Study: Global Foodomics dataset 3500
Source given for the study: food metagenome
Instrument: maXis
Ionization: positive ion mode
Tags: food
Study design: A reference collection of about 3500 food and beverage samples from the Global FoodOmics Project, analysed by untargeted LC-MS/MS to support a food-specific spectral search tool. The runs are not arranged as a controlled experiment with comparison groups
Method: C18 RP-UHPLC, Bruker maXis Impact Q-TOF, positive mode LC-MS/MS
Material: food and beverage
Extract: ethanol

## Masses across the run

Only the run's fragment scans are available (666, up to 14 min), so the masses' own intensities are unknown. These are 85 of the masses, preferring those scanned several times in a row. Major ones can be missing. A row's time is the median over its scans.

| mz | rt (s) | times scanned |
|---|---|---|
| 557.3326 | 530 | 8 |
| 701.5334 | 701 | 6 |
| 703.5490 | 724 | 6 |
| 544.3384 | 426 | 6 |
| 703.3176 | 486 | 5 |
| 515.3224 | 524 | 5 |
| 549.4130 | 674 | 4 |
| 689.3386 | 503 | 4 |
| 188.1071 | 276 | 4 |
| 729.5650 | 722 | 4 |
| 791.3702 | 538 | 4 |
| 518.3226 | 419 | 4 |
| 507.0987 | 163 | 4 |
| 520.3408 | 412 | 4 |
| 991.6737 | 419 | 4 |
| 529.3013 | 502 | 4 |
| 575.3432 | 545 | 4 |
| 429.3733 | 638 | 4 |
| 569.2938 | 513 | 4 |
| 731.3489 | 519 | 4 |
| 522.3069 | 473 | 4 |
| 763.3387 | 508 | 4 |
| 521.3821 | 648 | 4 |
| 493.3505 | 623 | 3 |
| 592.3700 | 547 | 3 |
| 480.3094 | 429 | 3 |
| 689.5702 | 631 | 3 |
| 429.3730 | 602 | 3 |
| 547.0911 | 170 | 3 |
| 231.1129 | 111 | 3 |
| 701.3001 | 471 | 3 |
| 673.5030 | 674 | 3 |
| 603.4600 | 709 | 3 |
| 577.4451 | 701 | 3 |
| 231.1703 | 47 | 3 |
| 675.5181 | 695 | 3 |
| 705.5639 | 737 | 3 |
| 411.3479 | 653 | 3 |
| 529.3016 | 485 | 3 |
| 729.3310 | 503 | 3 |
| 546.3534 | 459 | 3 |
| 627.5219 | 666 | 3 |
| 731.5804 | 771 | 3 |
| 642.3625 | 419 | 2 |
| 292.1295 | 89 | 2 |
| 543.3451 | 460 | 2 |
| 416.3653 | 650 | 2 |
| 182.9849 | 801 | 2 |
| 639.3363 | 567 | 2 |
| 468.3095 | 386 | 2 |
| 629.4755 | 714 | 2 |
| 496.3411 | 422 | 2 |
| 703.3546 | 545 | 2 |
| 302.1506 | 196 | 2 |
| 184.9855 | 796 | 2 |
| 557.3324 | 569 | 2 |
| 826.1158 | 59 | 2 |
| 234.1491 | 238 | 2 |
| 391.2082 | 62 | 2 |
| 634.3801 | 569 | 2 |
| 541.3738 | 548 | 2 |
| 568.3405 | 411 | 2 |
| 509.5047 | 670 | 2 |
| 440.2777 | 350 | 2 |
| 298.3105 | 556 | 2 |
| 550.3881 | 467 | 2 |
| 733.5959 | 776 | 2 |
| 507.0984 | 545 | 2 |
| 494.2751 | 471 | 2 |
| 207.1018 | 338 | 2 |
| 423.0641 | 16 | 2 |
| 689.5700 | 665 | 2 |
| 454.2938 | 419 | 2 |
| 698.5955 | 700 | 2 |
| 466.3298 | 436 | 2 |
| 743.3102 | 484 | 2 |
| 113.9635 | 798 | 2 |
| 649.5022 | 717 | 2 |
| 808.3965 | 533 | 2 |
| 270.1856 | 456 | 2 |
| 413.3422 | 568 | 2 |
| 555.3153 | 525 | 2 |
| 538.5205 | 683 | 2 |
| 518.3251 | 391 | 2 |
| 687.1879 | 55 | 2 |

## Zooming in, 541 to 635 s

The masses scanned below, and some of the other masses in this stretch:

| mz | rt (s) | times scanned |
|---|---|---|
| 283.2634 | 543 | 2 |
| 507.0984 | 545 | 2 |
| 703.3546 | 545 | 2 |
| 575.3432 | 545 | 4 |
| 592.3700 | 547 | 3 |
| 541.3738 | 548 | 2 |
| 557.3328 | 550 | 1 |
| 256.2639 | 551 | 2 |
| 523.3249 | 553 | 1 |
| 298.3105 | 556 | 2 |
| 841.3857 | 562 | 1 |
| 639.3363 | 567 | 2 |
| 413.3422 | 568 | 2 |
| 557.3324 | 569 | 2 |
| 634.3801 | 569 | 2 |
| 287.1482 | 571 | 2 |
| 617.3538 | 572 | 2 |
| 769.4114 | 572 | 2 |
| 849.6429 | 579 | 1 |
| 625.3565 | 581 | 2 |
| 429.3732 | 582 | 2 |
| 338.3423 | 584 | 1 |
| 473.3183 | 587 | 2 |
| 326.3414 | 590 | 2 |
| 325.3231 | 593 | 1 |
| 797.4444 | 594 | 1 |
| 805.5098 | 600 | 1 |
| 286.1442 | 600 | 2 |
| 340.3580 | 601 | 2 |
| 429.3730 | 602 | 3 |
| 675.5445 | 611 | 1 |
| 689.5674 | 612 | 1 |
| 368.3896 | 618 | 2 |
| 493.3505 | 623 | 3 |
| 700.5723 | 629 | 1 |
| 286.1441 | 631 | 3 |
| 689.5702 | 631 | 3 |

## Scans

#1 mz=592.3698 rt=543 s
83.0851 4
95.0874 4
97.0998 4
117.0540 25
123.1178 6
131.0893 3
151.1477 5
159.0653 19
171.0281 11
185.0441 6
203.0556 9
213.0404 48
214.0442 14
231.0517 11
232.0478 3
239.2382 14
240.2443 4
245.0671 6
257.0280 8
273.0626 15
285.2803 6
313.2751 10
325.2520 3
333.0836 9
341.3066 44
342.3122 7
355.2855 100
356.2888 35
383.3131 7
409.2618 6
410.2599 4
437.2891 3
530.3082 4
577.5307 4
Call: C29H54NO11+; most likely C29H50O11 as [M+NH4]+. No structure assigned. Confidence 0.88. Class: Carboxylic acids and derivatives. This scan alone may not settle the call.
Ranked candidates for C29H50O11 [M+NH4]+:
  CCCCCCCCCCCCCCCCCC(=O)OCC(O)COC(=O)C(OC(C)=O)C(OC(C)=O)C(=O)O: 5%
  CCCCCCCCCCCCCCCCCC(=O)OCC(CO)OC(=O)C(OC(C)=O)C(OC(C)=O)C(=O)O: 4%
  CCCCCCCCCCCCCCCCCC(=O)OCC(COC(=O)CC(O)(CC(=O)O)C(=O)O)OC(C)=O (in silico): 3%
  not listed: 88%
Peak assignments:
  117.0540 C5H9O3+
  123.1178 C9H15+
  151.1477 C11H19+
  159.0653 C7H11O4+
  171.0281 C7H7O5+
  185.0441 C8H9O5+
  203.0556 C8H11O6+
  213.0404 C9H9O6+
  239.2382 C16H31O+
  273.0626 C14H11NO5+•
  313.2751 C19H37O3+
  341.3066 C21H41O3+
  355.2855 C21H39O4+

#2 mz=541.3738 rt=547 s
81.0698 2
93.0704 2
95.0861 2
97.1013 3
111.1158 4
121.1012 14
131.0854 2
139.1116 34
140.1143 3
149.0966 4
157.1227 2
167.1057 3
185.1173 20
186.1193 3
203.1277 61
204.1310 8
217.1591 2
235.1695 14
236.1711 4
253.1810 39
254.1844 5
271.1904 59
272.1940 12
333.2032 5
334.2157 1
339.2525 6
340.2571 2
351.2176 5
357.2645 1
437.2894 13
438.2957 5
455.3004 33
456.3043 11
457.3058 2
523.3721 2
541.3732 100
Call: Ion formula probably C30H53O8+. Confidence 0.88.
Peak assignments:
  97.1013 C7H13+
  121.1012 C9H13+
  139.1116 C9H15O+
  149.0966 C10H13O+
  185.1173 C10H17O3+
  203.1277 C10H19O4+
  235.1695 C15H23O2+
  253.1810 C15H25O3+
  271.1904 C15H27O4+
  339.2525 C20H35O4+
  351.2176 C20H31O5+
  437.2894 C25H41O6+
  455.3004 C25H43O7+ loss of C5H10O
  541.3732 C30H53O8+ (precursor)

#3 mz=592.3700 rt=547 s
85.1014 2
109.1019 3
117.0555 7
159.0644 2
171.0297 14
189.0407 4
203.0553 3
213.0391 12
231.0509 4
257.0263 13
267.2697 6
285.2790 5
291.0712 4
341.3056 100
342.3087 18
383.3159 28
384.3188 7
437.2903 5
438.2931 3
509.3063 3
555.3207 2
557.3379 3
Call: C29H54NO11+; most likely C29H50O11 as [M+NH4]+. No structure assigned. Confidence 0.99. Class: Carboxylic acids and derivatives.
Ranked candidates for C29H50O11 [M+NH4]+:
  CCCCCCCCCCCCCCCCCC(=O)OCC(O)COC(=O)C(OC(C)=O)C(OC(C)=O)C(=O)O: 6%
  CCCCCCCCCCCCCCCCCC(=O)OCC(CO)OC(=O)C(OC(C)=O)C(OC(C)=O)C(=O)O: 4%
  CCCCCCCCCCCCCCCCCC(=O)OCC(COC(=O)CC(O)(CC(=O)O)C(=O)O)OC(C)=O (in silico): 4%
  not listed: 86%
Peak assignments:
  117.0555 C5H9O3+
  171.0297 C7H7O5+
  213.0391 C9H9O6+
  231.0509 C9H11O7+
  267.2697 C18H35O+
  285.2790 C18H37O2+
  341.3056 C21H41O3+
  383.3159 C23H43O4+

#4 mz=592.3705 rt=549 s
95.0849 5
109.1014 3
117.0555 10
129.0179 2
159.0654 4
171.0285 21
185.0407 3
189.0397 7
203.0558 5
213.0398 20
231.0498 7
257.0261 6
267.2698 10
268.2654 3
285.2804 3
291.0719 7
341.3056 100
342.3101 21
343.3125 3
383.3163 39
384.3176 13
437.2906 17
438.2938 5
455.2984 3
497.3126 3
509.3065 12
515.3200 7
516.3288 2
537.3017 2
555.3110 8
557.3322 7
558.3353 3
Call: C29H54NO11+; most likely C29H50O11 as [M+NH4]+. No structure assigned. Confidence 0.98. Class: Carboxylic acids and derivatives.
Ranked candidates for C29H50O11 [M+NH4]+:
  CCCCCCCCCCCCCCCCCC(=O)OCC(O)COC(=O)C(OC(C)=O)C(OC(C)=O)C(=O)O: 6%
  CCCCCCCCCCCCCCCCCC(=O)OCC(CO)OC(=O)C(OC(C)=O)C(OC(C)=O)C(=O)O: 4%
  CCCCCCCCCCCCCCCCCC(=O)OCC(COC(=O)CC(O)(CC(=O)O)C(=O)O)OC(C)=O (in silico): 4%
  not listed: 86%
Peak assignments:
  95.0849 C7H11+
  117.0555 C5H9O3+
  159.0654 C7H11O4+
  171.0285 C7H7O5+
  189.0397 C7H9O6+
  203.0558 C8H11O6+
  213.0398 C9H9O6+
  231.0498 C9H11O7+
  291.0719 C11H15O9+
  341.3056 C21H41O3+
  383.3163 C23H43O4+
  515.3200 C27H47O9+ loss of C2H7NO2
  557.3322 C29H49O10+ loss of H2O + NH3

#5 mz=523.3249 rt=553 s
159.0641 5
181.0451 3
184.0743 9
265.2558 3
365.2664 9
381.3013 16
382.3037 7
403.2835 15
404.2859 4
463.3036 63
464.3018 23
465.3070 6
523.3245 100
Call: Composition C27H48NaO8+; not identified further. Confidence 1.00.
Peak assignments:
  365.2664 C20H38NaO4+
  381.3013 C23H41O4+
  463.3036 C25H44NaO6+ loss of C2H4O2
  523.3245 C27H48NaO8+ (precursor)

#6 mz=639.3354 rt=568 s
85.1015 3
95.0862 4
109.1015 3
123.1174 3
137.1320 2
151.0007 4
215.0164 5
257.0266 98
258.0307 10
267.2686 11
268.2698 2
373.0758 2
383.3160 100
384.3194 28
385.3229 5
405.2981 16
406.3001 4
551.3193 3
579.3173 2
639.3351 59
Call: [M+Na]+ of C31H52O12; a weak lead is CCCCCCCCCCCCCCCCCC(=O)OCC(COC(=O)C(OC(C)=O)C(OC(C)=O)C(=O)O)OC(C)=O or something close to it. Confidence 0.63. Class: Carboxylic acids and derivatives.
Peak assignments:
  215.0164 C6H8NaO7+
  257.0266 C8H10NaO8+
  267.2686 C18H35O+
  383.3160 C23H43O4+
  405.2981 C23H42NaO4+
  639.3351 C31H52NaO12+ (precursor)

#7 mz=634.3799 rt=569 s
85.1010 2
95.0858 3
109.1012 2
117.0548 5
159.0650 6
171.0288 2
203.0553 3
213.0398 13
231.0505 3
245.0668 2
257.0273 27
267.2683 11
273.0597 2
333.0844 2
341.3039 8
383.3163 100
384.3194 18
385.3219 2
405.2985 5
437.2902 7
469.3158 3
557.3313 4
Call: Comes out with scan 6, and together they fit one molecule, C31H52O12, as [M+Na]+ there and [M+NH4]+ here. So this ion is probably C31H56NO12+.
Ranked candidates for C31H52O12 [M+NH4]+:
  CCCCCCCCCCCCCCCCCC(=O)OCC(COC(=O)C(OC(C)=O)C(OC(C)=O)C(=O)O)OC(C)=O: 45%
  CCCCCCCCCCCCCCCCCC(=O)OCC(COC(C)=O)OC(=O)C(OC(C)=O)C(OC(C)=O)C(=O)O (in silico): 3%
  not listed: 52%
Peak assignments:
  117.0548 C5H9O3+
  159.0650 C7H11O4+
  213.0398 C9H9O6+
  267.2683 C18H35O+
  341.3039 C21H41O3+
  383.3163 C23H43O4+
  405.2985 C25H41O4+
  437.2902 C25H41O6+
  557.3313 C29H49O10+ loss of C2H7NO2

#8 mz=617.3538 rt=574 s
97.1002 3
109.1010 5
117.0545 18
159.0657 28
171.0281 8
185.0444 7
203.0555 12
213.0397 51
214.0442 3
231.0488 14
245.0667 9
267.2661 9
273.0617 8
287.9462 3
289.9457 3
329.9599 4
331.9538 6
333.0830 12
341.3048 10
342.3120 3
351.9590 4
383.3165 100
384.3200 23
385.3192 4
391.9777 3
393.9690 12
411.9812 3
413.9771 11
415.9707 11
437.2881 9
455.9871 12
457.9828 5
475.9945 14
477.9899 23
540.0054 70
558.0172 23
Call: Elutes with scan 6, and together they fit one molecule, C31H52O12, as [M+Na]+ there and [M+H]+ here. The ion is then C31H53O12+.
Ranked candidates for C31H52O12 [M+H]+:
  CCCCCCCCCCCCCCCCCC(=O)OCC(COC(=O)C(OC(C)=O)C(OC(C)=O)C(=O)O)OC(C)=O: 29%
  not listed: 71%
Peak assignments:
  109.1010 C8H13+
  117.0545 C5H9O3+
  159.0657 C7H11O4+
  171.0281 C7H7O5+
  185.0444 C8H9O5+
  203.0555 C8H11O6+
  213.0397 C9H9O6+
  245.0667 C10H13O7+
  273.0617 C11H13O8+
  333.0830 C13H17O10+
  341.3048 C21H41O3+
  383.3165 C23H43O4+

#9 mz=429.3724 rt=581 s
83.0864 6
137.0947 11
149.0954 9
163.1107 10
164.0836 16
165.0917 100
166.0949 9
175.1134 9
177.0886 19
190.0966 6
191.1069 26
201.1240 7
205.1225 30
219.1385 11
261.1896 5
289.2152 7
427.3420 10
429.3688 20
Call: Composition C29H49O2+; not identified further. Confidence 0.98. Class: Prenol lipids.
Ranked candidates for C29H48O2 [M+H]+:
  Cc1c(C)c2c(c(C)c1O)CCC(C)(C=CCC(C)CCCC(C)CCCC(C)C)O2: 26%
  not listed: 74%
Peak assignments:
  83.0864 C6H11+
  149.0954 C10H13O+
  164.0836 C10H12O2+•
  165.0917 C10H13O2+
  191.1069 C12H15O2+
  205.1225 C13H17O2+
  219.1385 C14H19O2+
  289.2152 C19H29O2+
  429.3688 C29H49O2+ (precursor)

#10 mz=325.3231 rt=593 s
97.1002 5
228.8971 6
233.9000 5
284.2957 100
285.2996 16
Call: Tentative formulas, best first: C20H41N2O+, score 0.12.

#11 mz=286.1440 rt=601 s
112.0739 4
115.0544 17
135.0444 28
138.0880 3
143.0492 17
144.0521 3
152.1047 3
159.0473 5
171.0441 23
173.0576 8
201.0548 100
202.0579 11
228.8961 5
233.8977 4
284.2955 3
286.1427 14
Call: [M+H]+, C17H19NO3, O=C(C=CC=Cc1ccc2c(c1)OCO2)N1CCCCC1, Piperine [level 2]. Compound class: Alkaloids and derivatives.
Peak assignments:
  115.0544 C9H7+
  135.0444 C8H7O2+
  143.0492 C10H7O+
  171.0441 C11H7O2+
  201.0548 C12H9O3+ from *C(=O)C=CC=Cc1ccc2c(c1)OCO2
  286.1427 C17H20NO3+ (precursor)

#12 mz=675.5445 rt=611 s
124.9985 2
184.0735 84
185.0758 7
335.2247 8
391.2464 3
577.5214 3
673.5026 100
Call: [M+H]+ of SM 32:1;O2, C37H75N2O6P (rule-based lipid annotation).
Peak assignments:
  184.0735 C5H15NO4P+

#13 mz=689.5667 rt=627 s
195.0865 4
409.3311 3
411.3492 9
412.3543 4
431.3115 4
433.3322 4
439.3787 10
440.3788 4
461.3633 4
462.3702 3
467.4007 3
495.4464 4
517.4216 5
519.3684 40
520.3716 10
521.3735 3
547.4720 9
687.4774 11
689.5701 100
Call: Composition C41H78NaO6+; not identified further.

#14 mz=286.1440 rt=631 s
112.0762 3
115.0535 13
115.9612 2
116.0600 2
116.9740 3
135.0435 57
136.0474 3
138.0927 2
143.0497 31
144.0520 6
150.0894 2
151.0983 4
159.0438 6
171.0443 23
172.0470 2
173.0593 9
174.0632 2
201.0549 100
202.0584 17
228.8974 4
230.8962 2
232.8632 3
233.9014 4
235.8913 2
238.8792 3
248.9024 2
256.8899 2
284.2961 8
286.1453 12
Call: Composition C17H20NO3+; not identified further. Confidence 1.00. Class: Benzodioxoles.
Peak assignments:
  115.0535 C9H7+
  135.0435 C8H7O2+
  143.0497 C10H7O+
  159.0438 C10H7O2+
  171.0443 C11H7O2+
  173.0593 C11H9O2+
  201.0549 C12H9O3+ loss of C5H11N
  286.1453 C17H20NO3+ (precursor)

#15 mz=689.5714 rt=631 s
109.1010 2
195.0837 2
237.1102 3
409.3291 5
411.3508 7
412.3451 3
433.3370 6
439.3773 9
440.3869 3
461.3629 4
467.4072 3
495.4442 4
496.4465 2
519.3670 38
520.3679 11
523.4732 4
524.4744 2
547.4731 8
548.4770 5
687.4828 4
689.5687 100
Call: C41H78NaO6+; most likely C41H78O6 as [M+Na]+. No structure assigned. Confidence 0.90. Class: Glycerolipids.
Peak assignments:
  109.1010 C8H13+
  237.1102 C11H18NaO4+
  409.3291 C23H46NaO4+
  467.4072 C27H56NaO4+
  519.3670 C29H52NaO6+
  523.4732 C33H63O4+
  547.4731 C35H63O4+
  689.5687 C41H78NaO6+ (precursor)

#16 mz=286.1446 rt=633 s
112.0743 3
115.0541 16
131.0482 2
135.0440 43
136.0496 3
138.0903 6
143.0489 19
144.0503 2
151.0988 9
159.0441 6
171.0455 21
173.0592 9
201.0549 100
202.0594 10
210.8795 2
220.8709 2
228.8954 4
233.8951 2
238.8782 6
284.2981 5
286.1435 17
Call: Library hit: Piperine; C17H19NO3; [M+H]+; O=C(C=CC=Cc1ccc2c(c1)OCO2)N1CCCCC1. Compound class: Alkaloids and derivatives.
Peak assignments:
  115.0541 C9H7+
  135.0440 C8H7O2+
  143.0489 C10H7O+
  159.0441 C10H7O2+
  173.0592 C11H9O2+ from *C=CC=Cc1ccc2c(c1)OCO2
  201.0549 C12H9O3+ from *C(=O)C=CC=Cc1ccc2c(c1)OCO2
  286.1435 C17H20NO3+ (precursor)

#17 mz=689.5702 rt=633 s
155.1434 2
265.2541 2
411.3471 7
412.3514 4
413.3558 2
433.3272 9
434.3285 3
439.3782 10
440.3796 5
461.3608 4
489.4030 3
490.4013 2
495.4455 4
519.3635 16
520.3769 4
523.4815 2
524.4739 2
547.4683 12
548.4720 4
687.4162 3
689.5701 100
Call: Ion formula probably C41H78NaO6+.

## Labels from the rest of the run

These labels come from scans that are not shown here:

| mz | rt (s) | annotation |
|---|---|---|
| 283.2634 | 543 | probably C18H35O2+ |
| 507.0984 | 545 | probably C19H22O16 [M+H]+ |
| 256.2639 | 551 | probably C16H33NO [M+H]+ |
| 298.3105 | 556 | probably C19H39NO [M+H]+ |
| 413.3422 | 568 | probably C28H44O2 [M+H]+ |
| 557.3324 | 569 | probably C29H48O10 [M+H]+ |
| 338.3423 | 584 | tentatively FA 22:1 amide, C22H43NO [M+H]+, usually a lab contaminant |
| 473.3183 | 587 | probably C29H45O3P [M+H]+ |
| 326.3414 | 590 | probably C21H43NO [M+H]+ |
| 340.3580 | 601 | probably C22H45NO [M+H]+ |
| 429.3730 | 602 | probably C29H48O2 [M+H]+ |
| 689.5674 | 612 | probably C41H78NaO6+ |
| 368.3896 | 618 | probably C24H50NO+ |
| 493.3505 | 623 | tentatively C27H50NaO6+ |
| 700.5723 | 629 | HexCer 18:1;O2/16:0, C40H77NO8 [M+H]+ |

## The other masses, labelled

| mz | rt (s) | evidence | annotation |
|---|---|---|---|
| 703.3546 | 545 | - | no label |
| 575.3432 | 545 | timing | probably [M+H]+ of the molecule that gives 592.3700 (C29H50O11) |
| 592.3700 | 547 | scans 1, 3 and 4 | probably C29H50O11 [M+NH4]+ |
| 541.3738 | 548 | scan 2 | tentatively C30H53O8+ |
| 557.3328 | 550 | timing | probably [M+H-H2O]+ of the molecule that gives 592.3700 (C29H50O11) |
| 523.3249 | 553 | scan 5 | C27H48NaO8+ |
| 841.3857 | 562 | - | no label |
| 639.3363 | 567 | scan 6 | tentatively CCCCCCCCCCCCCCCCCC(=O)OCC(COC(=O)C(OC(C)=O)C(OC(C)=O)C(=O)O)OC(C)=O or an isomer, C31H52O12 [M+Na]+ |
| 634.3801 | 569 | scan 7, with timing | probably [M+NH4]+ of the molecule that gives 639.3363 (C31H52O12) |
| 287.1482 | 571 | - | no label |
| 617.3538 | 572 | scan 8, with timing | probably [M+H]+ of the molecule that gives 639.3363 (C31H52O12) |
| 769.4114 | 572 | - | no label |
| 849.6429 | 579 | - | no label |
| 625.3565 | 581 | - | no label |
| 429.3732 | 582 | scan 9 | C29H49O2+ |
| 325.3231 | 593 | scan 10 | no label |
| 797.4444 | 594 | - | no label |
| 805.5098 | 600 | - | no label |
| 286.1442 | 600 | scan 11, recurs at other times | putatively Piperine, C17H19NO3 [M+H]+ (perhaps background, or a peak's tail) |
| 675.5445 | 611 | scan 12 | SM 32:1;O2, C37H75N2O6P [M+H]+ |
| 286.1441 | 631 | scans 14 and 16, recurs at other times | putatively Piperine, C17H19NO3 [M+H]+ (perhaps background, or a peak's tail) |
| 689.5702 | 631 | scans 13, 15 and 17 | probably C41H78O6 [M+Na]+ |

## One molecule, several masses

- At 547 s, 3 masses probably come from one molecule, C29H50O11: 592.3700 [M+NH4]+, 575.3432 [M+H]+ and 557.3328 [M+H-H2O]+.
- At 567 s, 3 masses probably come from one molecule, tentatively CCCCCCCCCCCCCCCCCC(=O)OCC(COC(=O)C(OC(C)=O)C(OC(C)=O)C(=O)O)OC(C)=O or an isomer (C31H52O12): 639.3363 [M+Na]+, 617.3538 [M+H]+ and 634.3801 [M+NH4]+.